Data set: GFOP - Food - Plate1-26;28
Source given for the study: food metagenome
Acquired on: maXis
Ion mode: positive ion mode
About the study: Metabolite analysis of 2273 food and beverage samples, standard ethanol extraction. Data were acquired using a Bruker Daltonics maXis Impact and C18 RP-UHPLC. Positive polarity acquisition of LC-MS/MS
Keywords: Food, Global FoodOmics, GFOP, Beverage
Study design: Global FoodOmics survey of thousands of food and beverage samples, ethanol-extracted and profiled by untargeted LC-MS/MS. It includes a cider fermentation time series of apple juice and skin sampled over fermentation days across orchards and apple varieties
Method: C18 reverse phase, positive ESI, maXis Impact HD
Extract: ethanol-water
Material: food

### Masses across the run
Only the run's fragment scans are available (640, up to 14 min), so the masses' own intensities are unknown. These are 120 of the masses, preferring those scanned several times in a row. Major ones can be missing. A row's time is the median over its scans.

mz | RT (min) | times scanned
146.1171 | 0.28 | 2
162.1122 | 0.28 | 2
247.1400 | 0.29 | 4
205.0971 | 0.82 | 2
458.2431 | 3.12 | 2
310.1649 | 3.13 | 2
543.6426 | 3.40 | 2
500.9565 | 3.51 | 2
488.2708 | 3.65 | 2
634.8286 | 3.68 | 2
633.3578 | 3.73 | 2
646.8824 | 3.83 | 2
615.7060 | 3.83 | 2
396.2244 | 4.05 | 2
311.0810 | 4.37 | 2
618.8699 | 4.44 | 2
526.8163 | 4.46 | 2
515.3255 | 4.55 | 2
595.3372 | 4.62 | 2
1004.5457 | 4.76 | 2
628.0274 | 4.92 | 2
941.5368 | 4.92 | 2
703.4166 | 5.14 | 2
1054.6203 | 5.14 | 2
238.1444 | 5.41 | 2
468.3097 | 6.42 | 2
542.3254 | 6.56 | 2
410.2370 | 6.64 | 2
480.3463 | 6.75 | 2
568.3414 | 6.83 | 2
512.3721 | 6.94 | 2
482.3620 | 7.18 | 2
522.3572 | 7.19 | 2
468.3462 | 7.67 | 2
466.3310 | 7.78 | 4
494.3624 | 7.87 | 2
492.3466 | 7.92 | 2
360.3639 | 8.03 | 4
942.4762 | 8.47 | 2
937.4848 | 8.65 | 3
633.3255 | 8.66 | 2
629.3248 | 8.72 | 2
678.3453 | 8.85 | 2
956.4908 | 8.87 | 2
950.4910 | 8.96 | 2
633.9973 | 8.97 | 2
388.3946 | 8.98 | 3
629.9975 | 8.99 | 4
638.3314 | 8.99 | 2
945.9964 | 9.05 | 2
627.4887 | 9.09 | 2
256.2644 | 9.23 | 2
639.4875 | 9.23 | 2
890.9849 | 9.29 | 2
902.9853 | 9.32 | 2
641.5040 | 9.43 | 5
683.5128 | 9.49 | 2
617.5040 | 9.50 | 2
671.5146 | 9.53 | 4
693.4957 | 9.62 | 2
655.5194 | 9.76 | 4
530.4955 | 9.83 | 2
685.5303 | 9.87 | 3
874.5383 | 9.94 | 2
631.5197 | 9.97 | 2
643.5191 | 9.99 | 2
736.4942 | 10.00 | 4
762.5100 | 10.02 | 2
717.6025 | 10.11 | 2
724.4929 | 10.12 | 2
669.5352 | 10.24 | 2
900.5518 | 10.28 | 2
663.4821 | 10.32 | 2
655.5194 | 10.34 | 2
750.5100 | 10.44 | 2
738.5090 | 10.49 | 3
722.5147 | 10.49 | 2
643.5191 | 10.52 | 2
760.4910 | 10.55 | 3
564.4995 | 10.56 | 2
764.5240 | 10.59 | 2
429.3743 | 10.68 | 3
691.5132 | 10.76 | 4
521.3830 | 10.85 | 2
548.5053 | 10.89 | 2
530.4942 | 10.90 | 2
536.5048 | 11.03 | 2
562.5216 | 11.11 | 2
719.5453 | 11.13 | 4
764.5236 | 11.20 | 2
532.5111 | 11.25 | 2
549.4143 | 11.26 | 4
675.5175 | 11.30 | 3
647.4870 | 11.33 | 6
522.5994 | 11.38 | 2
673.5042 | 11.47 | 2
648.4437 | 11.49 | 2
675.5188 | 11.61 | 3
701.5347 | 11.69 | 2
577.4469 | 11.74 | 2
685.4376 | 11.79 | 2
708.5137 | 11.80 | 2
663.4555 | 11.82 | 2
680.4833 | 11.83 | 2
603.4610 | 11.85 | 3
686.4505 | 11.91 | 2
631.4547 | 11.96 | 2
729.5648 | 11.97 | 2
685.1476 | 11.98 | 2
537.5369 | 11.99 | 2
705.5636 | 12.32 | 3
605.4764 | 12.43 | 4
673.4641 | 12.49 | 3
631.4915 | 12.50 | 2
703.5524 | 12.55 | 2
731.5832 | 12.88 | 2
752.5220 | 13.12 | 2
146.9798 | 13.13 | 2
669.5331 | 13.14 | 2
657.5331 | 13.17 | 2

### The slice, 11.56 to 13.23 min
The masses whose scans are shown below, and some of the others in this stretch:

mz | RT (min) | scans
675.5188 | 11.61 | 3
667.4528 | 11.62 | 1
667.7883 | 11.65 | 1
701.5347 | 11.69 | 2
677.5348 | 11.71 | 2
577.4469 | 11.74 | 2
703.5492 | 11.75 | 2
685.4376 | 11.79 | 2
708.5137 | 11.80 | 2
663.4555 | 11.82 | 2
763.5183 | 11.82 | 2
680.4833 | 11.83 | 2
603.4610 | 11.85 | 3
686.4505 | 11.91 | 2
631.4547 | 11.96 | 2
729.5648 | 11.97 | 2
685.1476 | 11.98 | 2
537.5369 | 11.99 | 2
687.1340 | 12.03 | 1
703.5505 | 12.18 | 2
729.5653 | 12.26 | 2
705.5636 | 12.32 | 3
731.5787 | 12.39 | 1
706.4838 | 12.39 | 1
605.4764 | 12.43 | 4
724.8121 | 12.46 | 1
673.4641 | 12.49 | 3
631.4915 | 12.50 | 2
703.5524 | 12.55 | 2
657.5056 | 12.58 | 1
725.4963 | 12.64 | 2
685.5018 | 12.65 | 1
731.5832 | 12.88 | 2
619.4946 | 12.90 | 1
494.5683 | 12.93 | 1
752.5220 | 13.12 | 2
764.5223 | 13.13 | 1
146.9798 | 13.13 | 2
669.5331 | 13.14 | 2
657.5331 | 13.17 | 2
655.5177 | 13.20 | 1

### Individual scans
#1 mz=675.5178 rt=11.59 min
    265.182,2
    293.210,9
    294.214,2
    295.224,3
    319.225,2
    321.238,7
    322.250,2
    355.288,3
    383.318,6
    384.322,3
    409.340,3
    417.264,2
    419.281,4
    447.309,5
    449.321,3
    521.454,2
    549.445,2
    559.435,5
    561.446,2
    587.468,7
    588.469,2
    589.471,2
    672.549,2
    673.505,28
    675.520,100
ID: Tentative composition C39H72NaO7+. A better scan would help confirm this.

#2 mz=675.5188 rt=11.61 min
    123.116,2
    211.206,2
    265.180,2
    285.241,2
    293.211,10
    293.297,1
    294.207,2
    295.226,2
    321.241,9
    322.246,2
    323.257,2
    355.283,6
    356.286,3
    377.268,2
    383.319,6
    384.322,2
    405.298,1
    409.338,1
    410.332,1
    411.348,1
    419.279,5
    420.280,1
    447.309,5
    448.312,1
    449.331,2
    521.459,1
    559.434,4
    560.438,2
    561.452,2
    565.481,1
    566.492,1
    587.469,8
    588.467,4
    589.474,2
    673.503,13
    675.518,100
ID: Ion formula C39H72NaO7+; adduct and structure open. Likely class: Glycerolipids.
Peak formulas, by exact mass:
- 123.116 C9H15+
- 211.206 C14H27O+
- 265.180 C16H25O3+
- 285.241 C17H33O3+
- 293.211 C18H29O3+
- 295.226 C18H31O3+
- 323.257 C20H35O3+
- 377.268 C23H37O4+
- 411.348 C25H47O4+
- 447.309 C25H44NaO5+
- 559.434 C33H60NaO5+
- 561.452 C35H61O5+
- 675.518 C39H72NaO7+ precursor

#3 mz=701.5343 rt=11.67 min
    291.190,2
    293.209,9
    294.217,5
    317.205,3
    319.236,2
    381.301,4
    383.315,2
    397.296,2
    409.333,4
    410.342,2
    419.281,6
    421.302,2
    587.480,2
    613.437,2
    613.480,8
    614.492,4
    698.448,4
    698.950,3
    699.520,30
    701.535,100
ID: Tentative composition C41H74NaO7+. A better scan would help confirm this.

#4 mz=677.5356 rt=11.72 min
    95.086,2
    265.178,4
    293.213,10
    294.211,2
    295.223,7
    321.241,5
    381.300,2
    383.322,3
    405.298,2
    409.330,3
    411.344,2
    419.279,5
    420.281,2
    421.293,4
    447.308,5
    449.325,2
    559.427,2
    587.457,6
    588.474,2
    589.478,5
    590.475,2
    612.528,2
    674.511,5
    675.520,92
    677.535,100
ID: Tentative composition C39H74NaO7+. A better scan would help confirm this.

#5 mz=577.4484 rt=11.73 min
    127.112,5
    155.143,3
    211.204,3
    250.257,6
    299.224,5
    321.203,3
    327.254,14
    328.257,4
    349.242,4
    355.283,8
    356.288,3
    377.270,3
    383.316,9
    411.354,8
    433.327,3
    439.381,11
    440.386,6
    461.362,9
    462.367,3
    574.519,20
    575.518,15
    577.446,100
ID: Tentative composition C33H62NaO6+. Another ion of the same compound would help confirm this.

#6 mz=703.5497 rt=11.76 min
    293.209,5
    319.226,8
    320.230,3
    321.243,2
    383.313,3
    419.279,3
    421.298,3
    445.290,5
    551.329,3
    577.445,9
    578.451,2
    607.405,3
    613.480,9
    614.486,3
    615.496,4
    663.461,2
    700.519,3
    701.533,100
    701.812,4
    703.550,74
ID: Tentative composition C43H75O7+. Another ion of the same compound would help confirm this.

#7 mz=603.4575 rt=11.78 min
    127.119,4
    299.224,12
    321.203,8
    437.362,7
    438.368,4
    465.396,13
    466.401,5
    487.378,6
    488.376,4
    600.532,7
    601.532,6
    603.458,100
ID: Tentative composition C35H64NaO6+. A better scan would help confirm this.

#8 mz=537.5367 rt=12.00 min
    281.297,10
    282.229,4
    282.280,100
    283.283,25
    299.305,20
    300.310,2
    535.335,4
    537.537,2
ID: [M+H]+ of C34H68N2O2; a weak lead is N-[2-(hexadecanoylamino)ethyl]hexadecanamide, CCCCCCCCCCCCCCCC(=O)NCCNC(=O)CCCCCCCCCCCCCCC or something close to it. Likely class: Fatty Acyls.
Peak formulas, by exact mass:
- 282.280 C18H36NO+
- 299.305 C18H39N2O+
- 537.537 C34H69N2O2+ precursor

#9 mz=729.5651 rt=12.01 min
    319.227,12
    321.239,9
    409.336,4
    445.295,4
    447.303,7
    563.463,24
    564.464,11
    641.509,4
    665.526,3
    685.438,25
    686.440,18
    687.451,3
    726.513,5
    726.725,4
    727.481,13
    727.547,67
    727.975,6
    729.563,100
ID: Tentative composition C43H78NaO7+. A better scan would help confirm this.

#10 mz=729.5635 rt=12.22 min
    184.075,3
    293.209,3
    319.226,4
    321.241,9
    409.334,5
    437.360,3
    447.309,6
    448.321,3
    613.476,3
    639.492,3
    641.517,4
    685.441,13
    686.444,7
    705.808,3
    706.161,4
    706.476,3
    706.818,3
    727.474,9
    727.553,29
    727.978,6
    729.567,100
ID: Tentative composition C43H78NaO7+. A better scan would help confirm this.

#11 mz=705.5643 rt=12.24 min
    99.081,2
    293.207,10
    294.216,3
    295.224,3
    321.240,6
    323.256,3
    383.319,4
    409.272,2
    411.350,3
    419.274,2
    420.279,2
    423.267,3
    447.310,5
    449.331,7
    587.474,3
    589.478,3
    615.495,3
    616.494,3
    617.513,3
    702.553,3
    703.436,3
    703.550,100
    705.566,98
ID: Tentative composition C41H78NaO7+. A better scan would help confirm this.

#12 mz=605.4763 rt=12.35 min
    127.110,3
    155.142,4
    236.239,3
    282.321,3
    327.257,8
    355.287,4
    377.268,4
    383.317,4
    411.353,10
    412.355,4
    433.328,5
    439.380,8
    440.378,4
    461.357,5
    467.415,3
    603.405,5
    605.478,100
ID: Ion formula C35H66NaO6+; adduct and structure open.

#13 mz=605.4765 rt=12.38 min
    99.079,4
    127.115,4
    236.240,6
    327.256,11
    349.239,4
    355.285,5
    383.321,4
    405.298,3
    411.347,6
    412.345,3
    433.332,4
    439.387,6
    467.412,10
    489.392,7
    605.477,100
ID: Tentative composition C35H66NaO6+. A better scan would help confirm this.

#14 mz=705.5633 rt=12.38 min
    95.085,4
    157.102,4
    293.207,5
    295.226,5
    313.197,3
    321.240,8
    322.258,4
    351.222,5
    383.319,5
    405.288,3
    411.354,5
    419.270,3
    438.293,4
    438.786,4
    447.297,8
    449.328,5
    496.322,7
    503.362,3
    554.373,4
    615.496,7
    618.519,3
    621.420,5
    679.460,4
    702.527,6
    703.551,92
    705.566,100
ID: Tentative composition C41H78NaO7+. A better scan would help confirm this.

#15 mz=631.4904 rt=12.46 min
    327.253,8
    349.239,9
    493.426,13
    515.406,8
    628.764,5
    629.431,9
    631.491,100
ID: Tentative composition C37H68NaO6+.
Peak formulas, by exact mass:
- 327.253 C19H35O4+
- 493.426 C31H57O4+
- 515.406 C31H56NaO4+
- 631.491 C37H68NaO6+ precursor

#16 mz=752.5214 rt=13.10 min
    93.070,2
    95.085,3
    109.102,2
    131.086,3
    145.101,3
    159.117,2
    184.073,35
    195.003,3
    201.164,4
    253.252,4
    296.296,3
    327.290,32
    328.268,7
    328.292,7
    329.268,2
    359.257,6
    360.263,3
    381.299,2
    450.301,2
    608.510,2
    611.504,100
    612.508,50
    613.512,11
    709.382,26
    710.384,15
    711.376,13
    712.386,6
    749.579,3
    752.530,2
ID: Tentative composition C42H75NO8P+. Likely class: Glycerophospholipids.
Peak formulas, by exact mass:
- 184.073 C5H15NO4P+
- 253.252 C17H33O+
- 327.290 C20H39O3+
- 359.257 C23H35O3+
- 611.504 C40H67O4+
- 612.508 C36H71NO4P+

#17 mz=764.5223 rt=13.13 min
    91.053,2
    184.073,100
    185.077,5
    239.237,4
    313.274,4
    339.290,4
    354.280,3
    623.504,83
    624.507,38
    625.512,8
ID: Ion formula C43H75NO8P+; adduct and structure open. Likely class: Glycerophospholipids.
Peak formulas, by exact mass:
- 184.073 C5H15NO4P+
- 239.237 C16H31O+
- 313.274 C19H37O3+
- 339.290 C21H39O3+
- 623.504 C41H67O4+

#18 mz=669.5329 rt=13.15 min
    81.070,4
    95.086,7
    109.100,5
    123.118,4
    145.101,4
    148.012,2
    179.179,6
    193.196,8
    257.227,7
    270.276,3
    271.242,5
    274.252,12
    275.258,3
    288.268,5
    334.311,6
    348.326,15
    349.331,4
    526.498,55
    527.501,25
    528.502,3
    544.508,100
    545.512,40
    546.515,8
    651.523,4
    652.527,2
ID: Low-mass fragments fit 95.086 C7H11+. Candidate ion formulas, none certain: C38H74N2O5P+, score 0.17.

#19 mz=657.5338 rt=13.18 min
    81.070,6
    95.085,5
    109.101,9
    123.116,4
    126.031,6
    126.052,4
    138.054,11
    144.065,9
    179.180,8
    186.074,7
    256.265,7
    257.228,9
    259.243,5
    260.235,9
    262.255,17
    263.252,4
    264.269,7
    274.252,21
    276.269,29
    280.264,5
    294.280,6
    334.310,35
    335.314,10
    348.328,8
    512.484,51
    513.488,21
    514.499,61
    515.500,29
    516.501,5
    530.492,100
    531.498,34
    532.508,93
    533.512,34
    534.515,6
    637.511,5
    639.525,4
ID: Low-mass fragments fit 144.065 C6H10NO3+, 109.101 C8H13+, 81.070 C6H9+. Candidate ion formulas, none certain: C39H69N4O4+, score 0.22.

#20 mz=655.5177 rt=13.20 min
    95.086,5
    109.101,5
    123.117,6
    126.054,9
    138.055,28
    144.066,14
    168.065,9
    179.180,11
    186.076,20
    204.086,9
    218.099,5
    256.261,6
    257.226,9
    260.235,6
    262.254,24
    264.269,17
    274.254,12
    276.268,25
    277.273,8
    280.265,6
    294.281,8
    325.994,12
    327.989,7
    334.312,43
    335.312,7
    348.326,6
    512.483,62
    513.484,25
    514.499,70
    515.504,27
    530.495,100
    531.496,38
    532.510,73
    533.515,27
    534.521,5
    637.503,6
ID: Low-mass fragments fit 123.117 C9H15+, 109.101 C8H13+, 95.086 C7H11+.

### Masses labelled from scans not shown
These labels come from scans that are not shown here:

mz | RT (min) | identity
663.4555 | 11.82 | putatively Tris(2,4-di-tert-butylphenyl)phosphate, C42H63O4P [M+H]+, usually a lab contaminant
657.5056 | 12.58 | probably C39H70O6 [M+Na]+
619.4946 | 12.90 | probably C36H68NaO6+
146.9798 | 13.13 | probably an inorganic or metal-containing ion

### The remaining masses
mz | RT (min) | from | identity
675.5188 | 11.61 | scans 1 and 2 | tentatively C39H72NaO7+
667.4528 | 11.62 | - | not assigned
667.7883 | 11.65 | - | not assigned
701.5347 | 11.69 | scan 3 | tentatively C41H74NaO7+
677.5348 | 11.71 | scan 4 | tentatively C39H74NaO7+
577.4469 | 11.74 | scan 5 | tentatively C33H62NaO6+
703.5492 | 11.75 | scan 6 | tentatively C43H75O7+
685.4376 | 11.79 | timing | probably [M+Na]+ of the molecule that gives 663.4555 (putatively Tris(2,4-di-tert-butylphenyl)phosphate), usually a lab contaminant
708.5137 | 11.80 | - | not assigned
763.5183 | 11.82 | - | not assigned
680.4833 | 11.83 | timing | probably [M+NH4]+ of the molecule that gives 663.4555 (putatively Tris(2,4-di-tert-butylphenyl)phosphate), usually a lab contaminant
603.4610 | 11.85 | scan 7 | tentatively C35H64NaO6+
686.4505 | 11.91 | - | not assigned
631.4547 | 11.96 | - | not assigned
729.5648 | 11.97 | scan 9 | tentatively C43H78NaO7+
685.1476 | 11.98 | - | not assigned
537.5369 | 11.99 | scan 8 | tentatively N-[2-(hexadecanoylamino)ethyl]hexadecanamide or an isomer, C34H68N2O2 [M+H]+, usually a lab contaminant
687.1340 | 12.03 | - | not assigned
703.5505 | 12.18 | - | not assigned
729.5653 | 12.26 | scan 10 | tentatively C43H78NaO7+
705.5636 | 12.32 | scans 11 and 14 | tentatively C41H78NaO7+
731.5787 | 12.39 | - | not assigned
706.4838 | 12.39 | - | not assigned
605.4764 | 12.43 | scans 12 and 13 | probably C35H66NaO6+
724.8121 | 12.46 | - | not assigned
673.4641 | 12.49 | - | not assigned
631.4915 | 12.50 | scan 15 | tentatively C37H68NaO6+
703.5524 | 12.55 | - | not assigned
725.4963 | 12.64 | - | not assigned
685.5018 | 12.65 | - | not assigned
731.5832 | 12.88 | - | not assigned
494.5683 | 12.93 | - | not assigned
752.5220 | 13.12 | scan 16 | tentatively C42H75NO8P+
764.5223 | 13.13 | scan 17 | C43H75NO8P+
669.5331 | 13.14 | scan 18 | not assigned
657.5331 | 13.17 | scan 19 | not assigned
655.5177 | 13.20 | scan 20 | not assigned

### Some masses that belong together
- At 11.82 min, 3 masses probably come from one molecule, putatively Tris(2,4-di-tert-butylphenyl)phosphate (C42H63O4P), usually a lab contaminant: 663.4555 [M+H]+, 685.4376 [M+Na]+ and 680.4833 [M+NH4]+.